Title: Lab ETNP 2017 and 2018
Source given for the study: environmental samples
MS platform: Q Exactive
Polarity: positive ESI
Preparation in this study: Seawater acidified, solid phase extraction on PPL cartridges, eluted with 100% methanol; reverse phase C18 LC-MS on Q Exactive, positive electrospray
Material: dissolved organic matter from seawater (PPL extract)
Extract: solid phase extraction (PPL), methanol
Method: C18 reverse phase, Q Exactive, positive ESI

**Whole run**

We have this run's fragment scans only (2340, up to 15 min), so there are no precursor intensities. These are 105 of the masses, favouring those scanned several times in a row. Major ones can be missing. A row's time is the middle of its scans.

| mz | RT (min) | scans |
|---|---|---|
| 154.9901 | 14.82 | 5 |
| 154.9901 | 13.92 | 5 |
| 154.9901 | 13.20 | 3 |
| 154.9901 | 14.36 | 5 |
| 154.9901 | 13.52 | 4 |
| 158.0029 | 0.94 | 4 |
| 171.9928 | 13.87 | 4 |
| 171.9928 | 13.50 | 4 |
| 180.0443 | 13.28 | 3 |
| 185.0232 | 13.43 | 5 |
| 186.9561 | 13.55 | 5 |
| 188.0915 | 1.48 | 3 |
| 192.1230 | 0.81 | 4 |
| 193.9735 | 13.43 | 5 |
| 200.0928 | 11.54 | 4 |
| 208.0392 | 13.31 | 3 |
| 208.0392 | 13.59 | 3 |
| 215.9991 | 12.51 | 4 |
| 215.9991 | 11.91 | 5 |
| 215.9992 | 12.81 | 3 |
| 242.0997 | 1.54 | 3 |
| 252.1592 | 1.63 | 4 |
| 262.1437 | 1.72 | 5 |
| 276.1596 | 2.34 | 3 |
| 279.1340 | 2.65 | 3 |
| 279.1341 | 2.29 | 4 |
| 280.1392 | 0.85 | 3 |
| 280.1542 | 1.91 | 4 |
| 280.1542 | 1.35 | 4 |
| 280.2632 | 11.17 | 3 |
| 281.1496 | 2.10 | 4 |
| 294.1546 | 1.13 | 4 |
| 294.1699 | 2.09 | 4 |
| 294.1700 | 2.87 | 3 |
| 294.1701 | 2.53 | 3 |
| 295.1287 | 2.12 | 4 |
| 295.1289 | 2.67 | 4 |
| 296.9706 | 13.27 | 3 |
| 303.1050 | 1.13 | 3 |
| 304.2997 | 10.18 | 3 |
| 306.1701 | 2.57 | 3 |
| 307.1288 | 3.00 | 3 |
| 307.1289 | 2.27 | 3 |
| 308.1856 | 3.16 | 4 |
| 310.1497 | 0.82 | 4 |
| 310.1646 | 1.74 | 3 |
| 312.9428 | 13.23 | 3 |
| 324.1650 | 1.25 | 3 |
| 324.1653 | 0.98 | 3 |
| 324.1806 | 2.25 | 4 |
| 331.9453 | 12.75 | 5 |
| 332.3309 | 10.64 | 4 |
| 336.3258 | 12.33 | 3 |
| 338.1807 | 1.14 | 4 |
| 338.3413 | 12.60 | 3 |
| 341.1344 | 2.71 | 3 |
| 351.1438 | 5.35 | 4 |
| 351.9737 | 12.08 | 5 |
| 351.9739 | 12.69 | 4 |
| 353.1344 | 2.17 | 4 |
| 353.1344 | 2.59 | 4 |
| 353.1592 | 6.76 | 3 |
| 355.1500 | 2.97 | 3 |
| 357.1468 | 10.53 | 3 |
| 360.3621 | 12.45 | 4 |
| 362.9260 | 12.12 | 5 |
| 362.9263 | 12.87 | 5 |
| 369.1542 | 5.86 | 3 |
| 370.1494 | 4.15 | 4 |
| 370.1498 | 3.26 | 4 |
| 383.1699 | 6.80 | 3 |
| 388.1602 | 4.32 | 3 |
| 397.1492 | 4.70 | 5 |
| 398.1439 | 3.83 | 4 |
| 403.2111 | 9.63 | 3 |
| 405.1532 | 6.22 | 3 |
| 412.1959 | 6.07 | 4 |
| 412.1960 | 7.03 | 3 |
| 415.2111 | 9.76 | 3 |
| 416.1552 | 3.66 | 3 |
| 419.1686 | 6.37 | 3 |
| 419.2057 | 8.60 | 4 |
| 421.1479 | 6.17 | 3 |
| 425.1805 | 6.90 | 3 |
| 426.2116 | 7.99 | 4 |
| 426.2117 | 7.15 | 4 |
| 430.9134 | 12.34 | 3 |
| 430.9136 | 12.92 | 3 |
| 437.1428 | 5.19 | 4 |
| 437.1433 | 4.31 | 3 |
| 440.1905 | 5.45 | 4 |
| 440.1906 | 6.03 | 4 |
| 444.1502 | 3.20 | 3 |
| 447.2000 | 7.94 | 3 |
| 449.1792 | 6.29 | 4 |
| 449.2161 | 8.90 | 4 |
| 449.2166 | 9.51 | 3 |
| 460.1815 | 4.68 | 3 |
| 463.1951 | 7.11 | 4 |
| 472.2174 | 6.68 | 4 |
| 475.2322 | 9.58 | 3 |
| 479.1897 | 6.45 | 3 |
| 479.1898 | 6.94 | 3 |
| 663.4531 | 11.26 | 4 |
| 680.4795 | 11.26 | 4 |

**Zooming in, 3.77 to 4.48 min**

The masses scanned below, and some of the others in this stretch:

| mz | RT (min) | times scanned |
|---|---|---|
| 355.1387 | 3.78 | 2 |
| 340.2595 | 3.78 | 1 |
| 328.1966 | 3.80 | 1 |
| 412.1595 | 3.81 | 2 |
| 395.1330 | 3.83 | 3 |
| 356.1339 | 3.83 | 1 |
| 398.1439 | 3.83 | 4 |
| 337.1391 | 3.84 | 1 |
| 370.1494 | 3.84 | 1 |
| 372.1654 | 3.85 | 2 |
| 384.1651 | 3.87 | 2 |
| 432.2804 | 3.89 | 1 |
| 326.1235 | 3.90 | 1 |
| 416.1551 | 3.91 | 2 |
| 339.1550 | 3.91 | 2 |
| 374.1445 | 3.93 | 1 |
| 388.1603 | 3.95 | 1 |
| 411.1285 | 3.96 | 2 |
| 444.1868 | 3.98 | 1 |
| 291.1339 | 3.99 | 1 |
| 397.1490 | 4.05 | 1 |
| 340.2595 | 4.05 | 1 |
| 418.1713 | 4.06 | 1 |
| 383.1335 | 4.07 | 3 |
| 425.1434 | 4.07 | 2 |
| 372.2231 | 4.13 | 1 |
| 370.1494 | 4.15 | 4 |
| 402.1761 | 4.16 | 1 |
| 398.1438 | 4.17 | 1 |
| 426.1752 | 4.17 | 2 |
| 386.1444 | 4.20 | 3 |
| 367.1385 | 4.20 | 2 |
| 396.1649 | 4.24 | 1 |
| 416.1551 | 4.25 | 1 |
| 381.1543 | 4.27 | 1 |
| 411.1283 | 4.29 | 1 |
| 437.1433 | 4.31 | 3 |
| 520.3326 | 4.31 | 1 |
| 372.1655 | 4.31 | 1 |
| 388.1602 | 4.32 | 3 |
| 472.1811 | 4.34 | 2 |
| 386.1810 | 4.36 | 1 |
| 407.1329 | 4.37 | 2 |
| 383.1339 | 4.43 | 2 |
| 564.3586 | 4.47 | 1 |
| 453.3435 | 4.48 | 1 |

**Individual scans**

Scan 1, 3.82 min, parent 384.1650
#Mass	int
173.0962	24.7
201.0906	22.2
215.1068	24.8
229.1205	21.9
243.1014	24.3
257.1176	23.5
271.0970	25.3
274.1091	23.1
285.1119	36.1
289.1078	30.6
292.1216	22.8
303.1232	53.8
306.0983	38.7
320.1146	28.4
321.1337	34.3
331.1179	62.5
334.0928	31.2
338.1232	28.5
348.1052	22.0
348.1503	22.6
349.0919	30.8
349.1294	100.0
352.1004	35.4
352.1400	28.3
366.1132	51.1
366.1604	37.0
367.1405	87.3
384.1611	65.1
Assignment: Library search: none. Ranked ion formulas (unconfirmed): C19H30NO3S2+ 0.09. Precursor loses CH4O to 352.1400, C2H6O to 338.1232.

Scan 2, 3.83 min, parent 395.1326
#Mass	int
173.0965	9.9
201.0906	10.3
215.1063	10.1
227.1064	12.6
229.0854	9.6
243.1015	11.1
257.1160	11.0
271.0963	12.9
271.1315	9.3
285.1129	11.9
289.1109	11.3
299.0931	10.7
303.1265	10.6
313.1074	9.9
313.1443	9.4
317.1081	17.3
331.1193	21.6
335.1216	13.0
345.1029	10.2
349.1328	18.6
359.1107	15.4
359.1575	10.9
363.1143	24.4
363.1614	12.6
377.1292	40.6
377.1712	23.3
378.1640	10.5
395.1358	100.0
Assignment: C19H23O9+; most likely C19H22O9 as [M+H]+. No structure assigned.

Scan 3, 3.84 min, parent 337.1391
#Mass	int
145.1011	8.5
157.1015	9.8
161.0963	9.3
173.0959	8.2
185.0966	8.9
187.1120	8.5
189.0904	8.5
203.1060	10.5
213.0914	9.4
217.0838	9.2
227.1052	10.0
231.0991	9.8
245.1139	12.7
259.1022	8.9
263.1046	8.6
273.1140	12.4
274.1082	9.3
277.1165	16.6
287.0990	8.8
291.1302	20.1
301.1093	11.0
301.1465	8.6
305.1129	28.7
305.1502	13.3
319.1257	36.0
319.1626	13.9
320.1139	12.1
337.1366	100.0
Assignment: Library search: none. No confident formula. Precursor loses NH3 to 320.1139, CH4O to 305.1129. Low-mass fragments fit 157.1015 C12H13+, 145.1011 C11H13+.

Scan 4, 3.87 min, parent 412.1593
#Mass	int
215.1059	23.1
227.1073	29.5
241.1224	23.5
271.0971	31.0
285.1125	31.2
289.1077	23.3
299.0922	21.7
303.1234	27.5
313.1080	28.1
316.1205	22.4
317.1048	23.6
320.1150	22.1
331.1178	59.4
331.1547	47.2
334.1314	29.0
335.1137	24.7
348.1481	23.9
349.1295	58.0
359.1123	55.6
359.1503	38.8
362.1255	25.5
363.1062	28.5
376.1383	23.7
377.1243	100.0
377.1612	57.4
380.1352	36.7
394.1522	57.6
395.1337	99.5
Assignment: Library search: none. Ranked ion formulas (unconfirmed): C19H26NO9+ 0.81. Assuming C19H26NO9+: peaks explained: 395.1337 C19H23O9+, 377.1243 C19H21O8+, 376.1383 C19H22NO7+, 359.1123 C19H19O7+, 331.1178 C18H19O6+, 313.1080 C18H17O5+, 303.1234 C17H19O5+, 299.0922 C17H15O5+, 289.1077 C16H17O5+, 285.1125 C17H17O4+, 271.0971 C16H15O4+, 241.1224 C16H17O2+, 227.1073 C15H15O2+, 215.1059 C14H15O2+. Precursor loses NH3 to 395.1337, 2 H2O to 376.1383.

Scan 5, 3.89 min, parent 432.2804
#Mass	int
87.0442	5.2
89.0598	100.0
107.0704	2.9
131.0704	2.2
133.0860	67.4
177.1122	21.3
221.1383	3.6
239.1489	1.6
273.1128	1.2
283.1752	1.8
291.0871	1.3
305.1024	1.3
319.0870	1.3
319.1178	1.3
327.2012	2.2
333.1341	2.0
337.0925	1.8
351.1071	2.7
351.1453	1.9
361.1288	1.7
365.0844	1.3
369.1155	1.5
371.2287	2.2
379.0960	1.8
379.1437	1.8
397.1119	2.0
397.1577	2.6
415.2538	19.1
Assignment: [M+NH4]+ of C18H38O10, probably Nonaethylene glycol, OCCOCCOCCOCCOCCOCCOCCOCCOCCO. Estimated probability 0.87. Likely class: Organooxygen compounds.
Peak assignments:
  87.0442 C4H7O2+
  89.0598 C4H9O2+ (*CCOCCO)
  133.0860 C6H13O3+ (*CCOCCOCCO)
  177.1122 C8H17O4+ (*CCOCCOCCOCCO)
  415.2538 C18H39O10+ loss of NH3
Candidates for C18H38O10 [M+NH4]+, with the chance of each:
  Nonaethylene glycol, OCCOCCOCCOCCOCCOCCOCCOCCOCCO: 0.87
  other: 0.13

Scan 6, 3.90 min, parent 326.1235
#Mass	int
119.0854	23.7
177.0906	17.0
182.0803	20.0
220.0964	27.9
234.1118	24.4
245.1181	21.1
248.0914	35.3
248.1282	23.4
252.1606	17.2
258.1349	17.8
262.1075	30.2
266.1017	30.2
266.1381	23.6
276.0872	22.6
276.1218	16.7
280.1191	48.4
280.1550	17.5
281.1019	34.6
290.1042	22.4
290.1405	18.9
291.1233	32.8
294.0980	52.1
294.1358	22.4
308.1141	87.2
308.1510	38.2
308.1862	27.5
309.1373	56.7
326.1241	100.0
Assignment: C15H20NO7+; most likely C15H19NO7 as [M+H]+. No structure assigned. Estimated probability 0.87.
Peak assignments:
  119.0854 C9H11+
  177.0906 C11H13O2+ loss of C4H7NO5
  182.0803 C9H12NO3+ loss of C6H8O4
  220.0964 C12H14NO3+ loss of C3H6O4
  234.1118 C13H16NO3+ loss of C2H4O4
  248.0914 C13H14NO4+ loss of C2H6O3
  248.1282 C14H18NO3+ loss of CH2O4
  262.1075 C14H16NO4+ loss of CH2O2 + H2O
  266.1017 C13H16NO5+ loss of C2H4O2
  276.0872 C14H14NO5+
  281.1019 C14H17O6+ loss of CH3NO
  294.0980 C14H16NO6+ loss of CH4O
  326.1241 C15H20NO7+ precursor

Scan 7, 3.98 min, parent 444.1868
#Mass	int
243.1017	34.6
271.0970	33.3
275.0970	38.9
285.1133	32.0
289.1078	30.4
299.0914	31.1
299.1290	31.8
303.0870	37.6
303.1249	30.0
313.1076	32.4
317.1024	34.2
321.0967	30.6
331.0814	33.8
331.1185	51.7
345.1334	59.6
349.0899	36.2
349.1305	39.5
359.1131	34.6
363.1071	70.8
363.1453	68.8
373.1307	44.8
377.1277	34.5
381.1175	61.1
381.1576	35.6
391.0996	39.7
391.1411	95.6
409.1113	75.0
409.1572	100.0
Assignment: The ion is C20H30NO10+. A better scan would help confirm this.

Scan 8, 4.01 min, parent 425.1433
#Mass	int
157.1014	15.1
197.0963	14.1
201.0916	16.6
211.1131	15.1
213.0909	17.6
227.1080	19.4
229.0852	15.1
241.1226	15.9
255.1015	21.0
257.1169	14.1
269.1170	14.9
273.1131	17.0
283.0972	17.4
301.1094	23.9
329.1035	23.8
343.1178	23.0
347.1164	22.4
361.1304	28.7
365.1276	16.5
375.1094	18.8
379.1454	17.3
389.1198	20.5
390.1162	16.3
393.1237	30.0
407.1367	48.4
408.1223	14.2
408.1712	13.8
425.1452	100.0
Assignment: Best ion formula, uncertain: C20H25O10+. A better scan would help confirm this.

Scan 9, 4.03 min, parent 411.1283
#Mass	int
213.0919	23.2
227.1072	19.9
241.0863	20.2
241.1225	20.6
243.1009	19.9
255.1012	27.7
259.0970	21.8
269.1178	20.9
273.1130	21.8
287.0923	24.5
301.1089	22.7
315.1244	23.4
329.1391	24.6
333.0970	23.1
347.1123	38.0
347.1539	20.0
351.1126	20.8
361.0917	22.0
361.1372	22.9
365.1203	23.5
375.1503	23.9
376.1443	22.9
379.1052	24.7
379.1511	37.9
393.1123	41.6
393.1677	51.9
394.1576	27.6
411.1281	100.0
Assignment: C19H23O10+; most likely C19H22O10 as [M+H]+. No structure assigned. A better scan would help confirm this. Estimated probability 0.82.
Peak assignments:
  213.0919 C14H13O2+ loss of C5H10O8
  227.1072 C15H15O2+ loss of C4H8O8
  241.0863 C15H13O3+ loss of C4H10O7
  241.1225 C16H17O2+ loss of C3H6O8
  243.1009 C15H15O3+ loss of C4H8O7
  255.1012 C16H15O3+ loss of C3H8O7
  259.0970 C15H15O4+ loss of C4H8O6
  269.1178 C17H17O3+ loss of C2H6O7
  273.1130 C16H17O4+ loss of C3H6O6
  287.0923 C16H15O5+ loss of C3H8O5
  333.0970 C17H17O7+ loss of C2H6O3
  347.1123 C18H19O7+ loss of CH2O2 + H2O
  361.0917 C18H17O8+
  411.1281 C19H23O10+ precursor

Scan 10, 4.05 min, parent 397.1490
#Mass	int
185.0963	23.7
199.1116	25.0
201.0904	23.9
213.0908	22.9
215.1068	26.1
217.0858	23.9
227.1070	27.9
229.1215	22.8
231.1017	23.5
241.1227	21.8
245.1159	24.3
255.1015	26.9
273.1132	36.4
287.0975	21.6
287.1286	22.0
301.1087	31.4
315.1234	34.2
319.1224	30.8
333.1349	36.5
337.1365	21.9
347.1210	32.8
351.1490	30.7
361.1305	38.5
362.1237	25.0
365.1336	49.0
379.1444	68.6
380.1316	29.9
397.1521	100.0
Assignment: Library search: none. No confident formula. Precursor loses C6H12O6 to 217.0858.

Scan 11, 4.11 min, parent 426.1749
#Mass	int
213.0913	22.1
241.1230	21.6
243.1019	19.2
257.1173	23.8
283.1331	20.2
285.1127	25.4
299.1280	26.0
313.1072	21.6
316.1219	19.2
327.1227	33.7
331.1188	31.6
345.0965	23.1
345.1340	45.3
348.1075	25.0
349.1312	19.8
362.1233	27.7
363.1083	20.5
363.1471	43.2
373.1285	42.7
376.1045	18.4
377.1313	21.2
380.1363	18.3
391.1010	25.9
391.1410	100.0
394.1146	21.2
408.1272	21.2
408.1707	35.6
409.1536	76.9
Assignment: The ion is C20H28NO9+.

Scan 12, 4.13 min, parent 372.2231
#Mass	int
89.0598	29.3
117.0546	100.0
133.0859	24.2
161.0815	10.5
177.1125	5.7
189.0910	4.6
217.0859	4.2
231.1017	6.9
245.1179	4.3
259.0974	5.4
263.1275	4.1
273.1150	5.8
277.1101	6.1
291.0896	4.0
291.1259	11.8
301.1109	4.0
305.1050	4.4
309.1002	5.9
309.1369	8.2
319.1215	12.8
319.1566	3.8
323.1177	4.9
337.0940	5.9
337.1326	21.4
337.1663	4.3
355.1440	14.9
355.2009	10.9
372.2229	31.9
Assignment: [M+NH4]+ of C15H30O9; a weak lead is COC(=O)COCCOCCOCCOCCOCCOCCO or something close to it. Estimated probability 0.51. Likely class: Carboxylic acids and derivatives.
Peak assignments:
  89.0598 C4H9O2+
  117.0546 C5H9O3+
  133.0859 C6H13O3+
  161.0815 C7H13O4+
  177.1125 C8H17O4+ loss of C7H17NO5
  189.0910 C12H13O2+
  372.2229 C15H34NO9+ precursor
Candidates for C15H30O9 [M+NH4]+, with the chance of each:
  COC(=O)COCCOCCOCCOCCOCCOCCO: 0.17
  O=C(O)CCOCCOCCOCCOCCOCCOCCO: 0.04
  other: 0.79

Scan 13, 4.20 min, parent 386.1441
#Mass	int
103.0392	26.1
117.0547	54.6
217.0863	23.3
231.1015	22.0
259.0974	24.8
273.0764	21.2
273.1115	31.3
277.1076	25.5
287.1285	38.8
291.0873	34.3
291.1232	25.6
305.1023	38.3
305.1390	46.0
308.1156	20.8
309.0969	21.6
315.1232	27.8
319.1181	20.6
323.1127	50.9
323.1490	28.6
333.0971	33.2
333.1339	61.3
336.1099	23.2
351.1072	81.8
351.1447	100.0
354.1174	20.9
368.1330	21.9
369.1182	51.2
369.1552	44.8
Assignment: The ion is C17H24NO9+. Estimated probability 1.00.
Peak assignments:
  103.0392 C4H7O3+
  117.0547 C5H9O3+
  217.0863 C13H13O3+ loss of C4H11NO6
  231.1015 C14H15O3+ loss of C3H9NO6
  259.0974 C15H15O4+
  273.0764 C15H13O5+
  273.1115 C16H17O4+
  277.1076 C15H17O5+ loss of C2H7NO4
  291.0873 C15H15O6+
  291.1232 C16H19O5+ loss of CH5NO4
  305.1023 C16H17O6+
  309.0969 C15H17O7+ loss of C2H7NO2
  323.1127 C16H19O7+ loss of CH5NO2
  333.0971 C17H17O7+ loss of 2 H2O + NH3
  351.1072 C17H19O8+ loss of H2O + NH3
  354.1174 C16H20NO8+ loss of CH4O
  368.1330 C17H22NO8+ loss of H2O
  369.1182 C17H21O9+ loss of NH3

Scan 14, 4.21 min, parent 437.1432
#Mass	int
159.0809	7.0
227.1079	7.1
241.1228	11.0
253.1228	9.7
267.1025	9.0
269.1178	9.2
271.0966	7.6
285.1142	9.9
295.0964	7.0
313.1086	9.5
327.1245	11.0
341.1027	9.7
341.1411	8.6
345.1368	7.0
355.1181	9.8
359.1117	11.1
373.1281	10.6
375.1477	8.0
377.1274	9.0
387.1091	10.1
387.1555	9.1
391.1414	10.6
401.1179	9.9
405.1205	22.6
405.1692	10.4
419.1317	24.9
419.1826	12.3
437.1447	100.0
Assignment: Best ion formula, uncertain: C21H25O10+.

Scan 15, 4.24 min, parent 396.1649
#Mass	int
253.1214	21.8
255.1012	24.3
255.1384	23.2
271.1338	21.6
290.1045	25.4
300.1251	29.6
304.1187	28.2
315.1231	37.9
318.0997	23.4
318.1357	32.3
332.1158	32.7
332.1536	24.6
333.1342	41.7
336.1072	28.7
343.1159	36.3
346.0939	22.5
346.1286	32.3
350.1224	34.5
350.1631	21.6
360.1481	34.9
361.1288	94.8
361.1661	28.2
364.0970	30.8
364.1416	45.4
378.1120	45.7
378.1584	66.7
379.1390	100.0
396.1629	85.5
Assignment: The ion is C19H26NO8+. A better scan would help confirm this. Estimated probability 0.98.
Peak assignments:
  253.1214 C17H17O2+
  255.1012 C16H15O3+
  255.1384 C17H19O2+ loss of C2H7NO6
  271.1338 C17H19O3+ loss of C2H7NO5
  304.1187 C16H18NO5+ loss of C3H8O3
  315.1231 C18H19O5+
  333.1342 C18H21O6+ loss of CH5NO2
  336.1072 C16H18NO7+ loss of C3H8O
  346.1286 C18H20NO6+
  350.1224 C17H20NO7+ loss of C2H6O
  361.1288 C19H21O7+ loss of H2O + NH3
  379.1390 C19H23O8+ loss of NH3
  396.1629 C19H26NO8+ precursor

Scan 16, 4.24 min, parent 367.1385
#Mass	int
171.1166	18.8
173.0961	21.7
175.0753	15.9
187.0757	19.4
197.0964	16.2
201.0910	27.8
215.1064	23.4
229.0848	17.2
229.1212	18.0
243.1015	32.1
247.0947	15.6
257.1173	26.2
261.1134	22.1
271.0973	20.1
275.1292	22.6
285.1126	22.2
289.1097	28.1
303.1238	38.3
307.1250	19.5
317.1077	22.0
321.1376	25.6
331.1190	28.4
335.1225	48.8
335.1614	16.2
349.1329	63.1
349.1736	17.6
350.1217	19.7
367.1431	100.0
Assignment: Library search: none. No confident formula. Precursor loses CH2O2 + H2O to 303.1238, C6H12O6 to 187.0757. Low-mass fragments fit 171.1166 C13H15+.

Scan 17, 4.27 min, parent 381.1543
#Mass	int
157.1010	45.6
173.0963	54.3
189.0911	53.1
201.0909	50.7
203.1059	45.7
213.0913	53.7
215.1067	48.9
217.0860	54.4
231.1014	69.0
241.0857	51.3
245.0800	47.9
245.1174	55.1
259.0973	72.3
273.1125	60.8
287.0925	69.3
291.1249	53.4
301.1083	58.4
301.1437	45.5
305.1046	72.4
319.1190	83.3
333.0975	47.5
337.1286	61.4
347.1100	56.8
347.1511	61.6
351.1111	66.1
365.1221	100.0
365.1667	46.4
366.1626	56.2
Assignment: C19H25O8+; most likely C19H24O8 as [M+H]+. No structure assigned. Estimated probability 0.94.
Peak assignments:
  157.1010 C12H13+
  173.0963 C12H13O+
  189.0911 C12H13O2+ loss of C7H12O6
  201.0909 C13H13O2+ loss of C6H12O6
  203.1059 C13H15O2+ loss of C6H10O6
  213.0913 C14H13O2+ loss of C5H12O6
  215.1067 C14H15O2+ loss of C5H10O6
  217.0860 C13H13O3+ loss of C6H12O5
  231.1014 C14H15O3+ loss of C5H10O5
  245.0800 C14H13O4+ loss of C5H12O4
  245.1174 C15H17O3+ loss of C4H8O5
  259.0973 C15H15O4+ loss of C4H10O4
  273.1125 C16H17O4+ loss of C3H8O4
  301.1437 C18H21O4+ loss of CH4O4
  333.0975 C17H17O7+
  337.1286 C17H21O7+ loss of C2H4O
  365.1221 C18H21O8+ loss of CH4

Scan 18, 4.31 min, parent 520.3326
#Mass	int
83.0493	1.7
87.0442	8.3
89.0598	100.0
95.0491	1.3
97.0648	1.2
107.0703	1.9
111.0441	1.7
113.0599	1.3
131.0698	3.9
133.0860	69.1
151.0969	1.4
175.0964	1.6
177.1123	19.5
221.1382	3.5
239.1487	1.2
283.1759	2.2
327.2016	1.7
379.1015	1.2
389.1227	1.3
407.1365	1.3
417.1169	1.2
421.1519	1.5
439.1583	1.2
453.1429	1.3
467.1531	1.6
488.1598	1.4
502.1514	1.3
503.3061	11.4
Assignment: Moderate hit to undecaethylene glycol, OCCOCCOCCOCCOCCOCCOCCOCCOCCOCCOCCO; C22H46O12 as [M+NH4]+. The formula is firmer than the structure.
Peak assignments:
  87.0442 C4H7O2+
  89.0598 C4H9O2+
  131.0698 C6H11O3+
  133.0860 C6H13O3+
  175.0964 C8H15O4+
  177.1123 C8H17O4+
  221.1382 C10H21O5+
  503.3061 C22H47O12+ loss of NH3

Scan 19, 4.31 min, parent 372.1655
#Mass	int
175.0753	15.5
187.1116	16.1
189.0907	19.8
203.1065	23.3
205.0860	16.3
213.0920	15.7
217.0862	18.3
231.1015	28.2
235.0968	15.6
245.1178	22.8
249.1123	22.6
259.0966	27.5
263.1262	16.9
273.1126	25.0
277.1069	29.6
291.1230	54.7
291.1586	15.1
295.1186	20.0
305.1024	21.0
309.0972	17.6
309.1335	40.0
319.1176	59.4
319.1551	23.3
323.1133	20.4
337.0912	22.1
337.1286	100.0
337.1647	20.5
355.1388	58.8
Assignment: C17H26NO8+; most likely C17H22O8 as [M+NH4]+. No structure assigned. Estimated probability 0.98.
Peak assignments:
  175.0753 C11H11O2+ loss of C6H15NO6
  187.1116 C13H15O+ loss of C4H11NO7
  189.0907 C12H13O2+ loss of C5H13NO6
  203.1065 C13H15O2+ loss of C4H11NO6
  205.0860 C12H13O3+ loss of C5H13NO5
  213.0920 C14H13O2+
  231.1015 C14H15O3+
  235.0968 C13H15O4+ loss of C4H11NO4
  245.1178 C15H17O3+
  249.1123 C14H17O4+ loss of C3H9NO4
  259.0966 C15H15O4+
  273.1126 C16H17O4+
  277.1069 C15H17O5+
  291.1230 C16H19O5+
  295.1186 C15H19O6+ loss of C2H7NO2
  305.1024 C16H17O6+
  309.0972 C15H17O7+
  309.1335 C16H21O6+ loss of CH5NO2
  319.1176 C17H19O6+ loss of 2 H2O + NH3
  323.1133 C16H19O7+
  337.1286 C17H21O7+ loss of H2O + NH3
  355.1388 C17H23O8+ loss of NH3

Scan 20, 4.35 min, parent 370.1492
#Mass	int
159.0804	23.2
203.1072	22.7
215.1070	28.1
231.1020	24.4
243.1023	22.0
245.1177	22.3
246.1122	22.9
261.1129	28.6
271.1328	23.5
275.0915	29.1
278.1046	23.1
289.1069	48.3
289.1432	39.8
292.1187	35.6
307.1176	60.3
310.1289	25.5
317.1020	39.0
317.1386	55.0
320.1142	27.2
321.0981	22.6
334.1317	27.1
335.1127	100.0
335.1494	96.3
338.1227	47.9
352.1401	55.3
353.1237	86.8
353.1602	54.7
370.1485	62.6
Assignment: The ion is C17H24NO8+. Estimated probability 0.99.
Peak assignments:
  159.0804 C11H11O+
  203.1072 C13H15O2+ loss of C4H9NO6
  215.1070 C14H15O2+ loss of C3H9NO6
  231.1020 C14H15O3+ loss of C3H9NO5
  243.1023 C15H15O3+
  245.1177 C15H17O3+ loss of C2H7NO5
  246.1122 C14H16NO3+ loss of C3H8O5
  261.1129 C15H17O4+ loss of C2H7NO4
  275.0915 C15H15O5+
  289.1069 C16H17O5+
  292.1187 C15H18NO5+ loss of C2H6O3
  307.1176 C16H19O6+ loss of CH5NO2
  310.1289 C15H20NO6+ loss of C2H4O2
  317.1020 C17H17O6+ loss of 2 H2O + NH3
  335.1127 C17H19O7+ loss of H2O + NH3
  338.1227 C16H20NO7+ loss of CH4O
  352.1401 C17H22NO7+ loss of H2O
  353.1237 C17H21O8+ loss of NH3
  370.1485 C17H24NO8+ precursor

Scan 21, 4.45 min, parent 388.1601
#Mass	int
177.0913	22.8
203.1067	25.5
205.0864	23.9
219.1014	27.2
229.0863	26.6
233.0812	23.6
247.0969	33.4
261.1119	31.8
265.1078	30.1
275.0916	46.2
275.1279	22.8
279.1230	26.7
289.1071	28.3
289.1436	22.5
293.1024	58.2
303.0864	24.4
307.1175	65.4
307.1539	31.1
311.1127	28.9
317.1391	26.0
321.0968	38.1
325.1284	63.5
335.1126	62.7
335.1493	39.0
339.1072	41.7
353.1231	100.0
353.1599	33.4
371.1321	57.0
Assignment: C17H26NO9+; most likely C17H22O9 as [M+NH4]+. No structure assigned. Estimated probability 0.98. Likely class: Prenol lipids.
Peak assignments:
  177.0913 C11H13O2+
  203.1067 C13H15O2+ loss of C4H11NO7
  205.0864 C12H13O3+ loss of C5H13NO6
  219.1014 C13H15O3+ loss of C4H11NO6
  229.0863 C14H13O3+
  247.0969 C14H15O4+
  261.1119 C15H17O4+
  265.1078 C14H17O5+ loss of C3H9NO4
  275.0916 C15H15O5+
  275.1279 C16H19O4+
  279.1230 C15H19O5+ loss of C2H7NO4
  289.1071 C16H17O5+
  293.1024 C15H17O6+
  303.0864 C16H15O6+
  307.1175 C16H19O6+
  311.1127 C15H19O7+ loss of C2H7NO2
  321.0968 C16H17O7+
  325.1284 C16H21O7+ loss of CH5NO2
  335.1126 C17H19O7+ loss of 2 H2O + NH3
  339.1072 C16H19O8+
  353.1231 C17H21O8+ loss of H2O + NH3

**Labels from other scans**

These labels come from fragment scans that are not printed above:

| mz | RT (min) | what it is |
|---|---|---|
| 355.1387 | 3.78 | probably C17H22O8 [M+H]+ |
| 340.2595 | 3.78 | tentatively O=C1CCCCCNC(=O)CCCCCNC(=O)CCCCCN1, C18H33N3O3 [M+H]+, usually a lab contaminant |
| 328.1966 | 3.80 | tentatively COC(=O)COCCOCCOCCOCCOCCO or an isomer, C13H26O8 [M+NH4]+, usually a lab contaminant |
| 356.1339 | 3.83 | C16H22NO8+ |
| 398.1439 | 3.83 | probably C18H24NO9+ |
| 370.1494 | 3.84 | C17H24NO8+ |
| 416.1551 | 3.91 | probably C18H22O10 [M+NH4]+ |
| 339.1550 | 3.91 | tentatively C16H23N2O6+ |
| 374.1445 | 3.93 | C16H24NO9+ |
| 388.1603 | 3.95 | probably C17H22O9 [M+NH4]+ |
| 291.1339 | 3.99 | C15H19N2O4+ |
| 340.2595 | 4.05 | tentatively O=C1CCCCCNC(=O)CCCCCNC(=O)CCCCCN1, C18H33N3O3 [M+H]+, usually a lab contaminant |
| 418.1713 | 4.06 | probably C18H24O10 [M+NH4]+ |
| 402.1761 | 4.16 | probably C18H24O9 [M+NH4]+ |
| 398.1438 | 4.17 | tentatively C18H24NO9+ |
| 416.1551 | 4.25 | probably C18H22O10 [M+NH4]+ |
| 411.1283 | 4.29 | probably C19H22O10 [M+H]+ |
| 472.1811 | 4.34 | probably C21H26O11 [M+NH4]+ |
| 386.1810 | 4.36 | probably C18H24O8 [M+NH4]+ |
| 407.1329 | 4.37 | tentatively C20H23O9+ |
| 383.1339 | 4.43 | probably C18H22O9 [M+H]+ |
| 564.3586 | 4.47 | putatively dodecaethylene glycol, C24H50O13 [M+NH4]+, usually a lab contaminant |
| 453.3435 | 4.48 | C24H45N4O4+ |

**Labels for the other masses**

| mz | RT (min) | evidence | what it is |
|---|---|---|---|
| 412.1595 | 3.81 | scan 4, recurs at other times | no label (perhaps background, or a peak's tail) |
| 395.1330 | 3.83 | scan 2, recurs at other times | probably C19H22O9 [M+H]+ (perhaps background, or a peak's tail) |
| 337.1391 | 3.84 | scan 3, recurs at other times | no label (perhaps background, or a peak's tail) |
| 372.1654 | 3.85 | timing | probably [M+NH4]+ of the molecule that gives 355.1387 (C17H22O8) |
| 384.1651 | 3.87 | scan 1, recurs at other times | no label (perhaps background, or a peak's tail) |
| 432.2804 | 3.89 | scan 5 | likely Nonaethylene glycol, C18H38O10 [M+NH4]+, usually a lab contaminant |
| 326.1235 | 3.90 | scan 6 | probably C15H19NO7 [M+H]+ |
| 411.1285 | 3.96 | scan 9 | probably C19H22O10 [M+H]+ |
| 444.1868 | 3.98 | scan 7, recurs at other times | probably C20H30NO10+ (perhaps background, or a peak's tail) |
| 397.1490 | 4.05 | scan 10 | no label |
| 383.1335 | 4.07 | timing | probably [M+H-H2O]+ of the molecule that gives 418.1713 (C18H24O10) |
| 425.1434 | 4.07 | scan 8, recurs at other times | tentatively C20H25O10+ (perhaps background, or a peak's tail) |
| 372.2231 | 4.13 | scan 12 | tentatively COC(=O)COCCOCCOCCOCCOCCOCCO or an isomer, C15H30O9 [M+NH4]+, usually a lab contaminant |
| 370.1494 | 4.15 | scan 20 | C17H24NO8+ |
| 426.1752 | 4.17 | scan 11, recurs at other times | probably C20H28NO9+ (perhaps background, or a peak's tail) |
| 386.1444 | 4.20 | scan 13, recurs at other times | C17H24NO9+ (perhaps background, or a peak's tail) |
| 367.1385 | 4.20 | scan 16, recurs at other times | no label (perhaps background, or a peak's tail) |
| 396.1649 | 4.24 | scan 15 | probably C19H26NO8+ |
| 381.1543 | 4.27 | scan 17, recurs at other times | probably C19H24O8 [M+H]+ (perhaps background, or a peak's tail) |
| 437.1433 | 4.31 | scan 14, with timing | probably [M+H-H2O]+ of the molecule that gives 472.1811 (C21H26O11) |
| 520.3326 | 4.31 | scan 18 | tentatively undecaethylene glycol or an isomer, C22H46O12 [M+NH4]+, usually a lab contaminant |
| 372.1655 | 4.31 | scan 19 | probably C17H22O8 [M+NH4]+ |
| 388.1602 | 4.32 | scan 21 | probably C17H22O9 [M+NH4]+ |

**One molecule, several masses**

- At 3.78 min, 2 masses probably come from one molecule, C17H22O8: 355.1387 [M+H]+ and 372.1654 [M+NH4]+.
- At 4.06 min, 2 masses probably come from one molecule, C18H24O10: 418.1713 [M+NH4]+ and 383.1335 [M+H-H2O]+.
- At 4.34 min, 2 masses probably come from one molecule, C21H26O11: 472.1811 [M+NH4]+ and 437.1433 [M+H-H2O]+.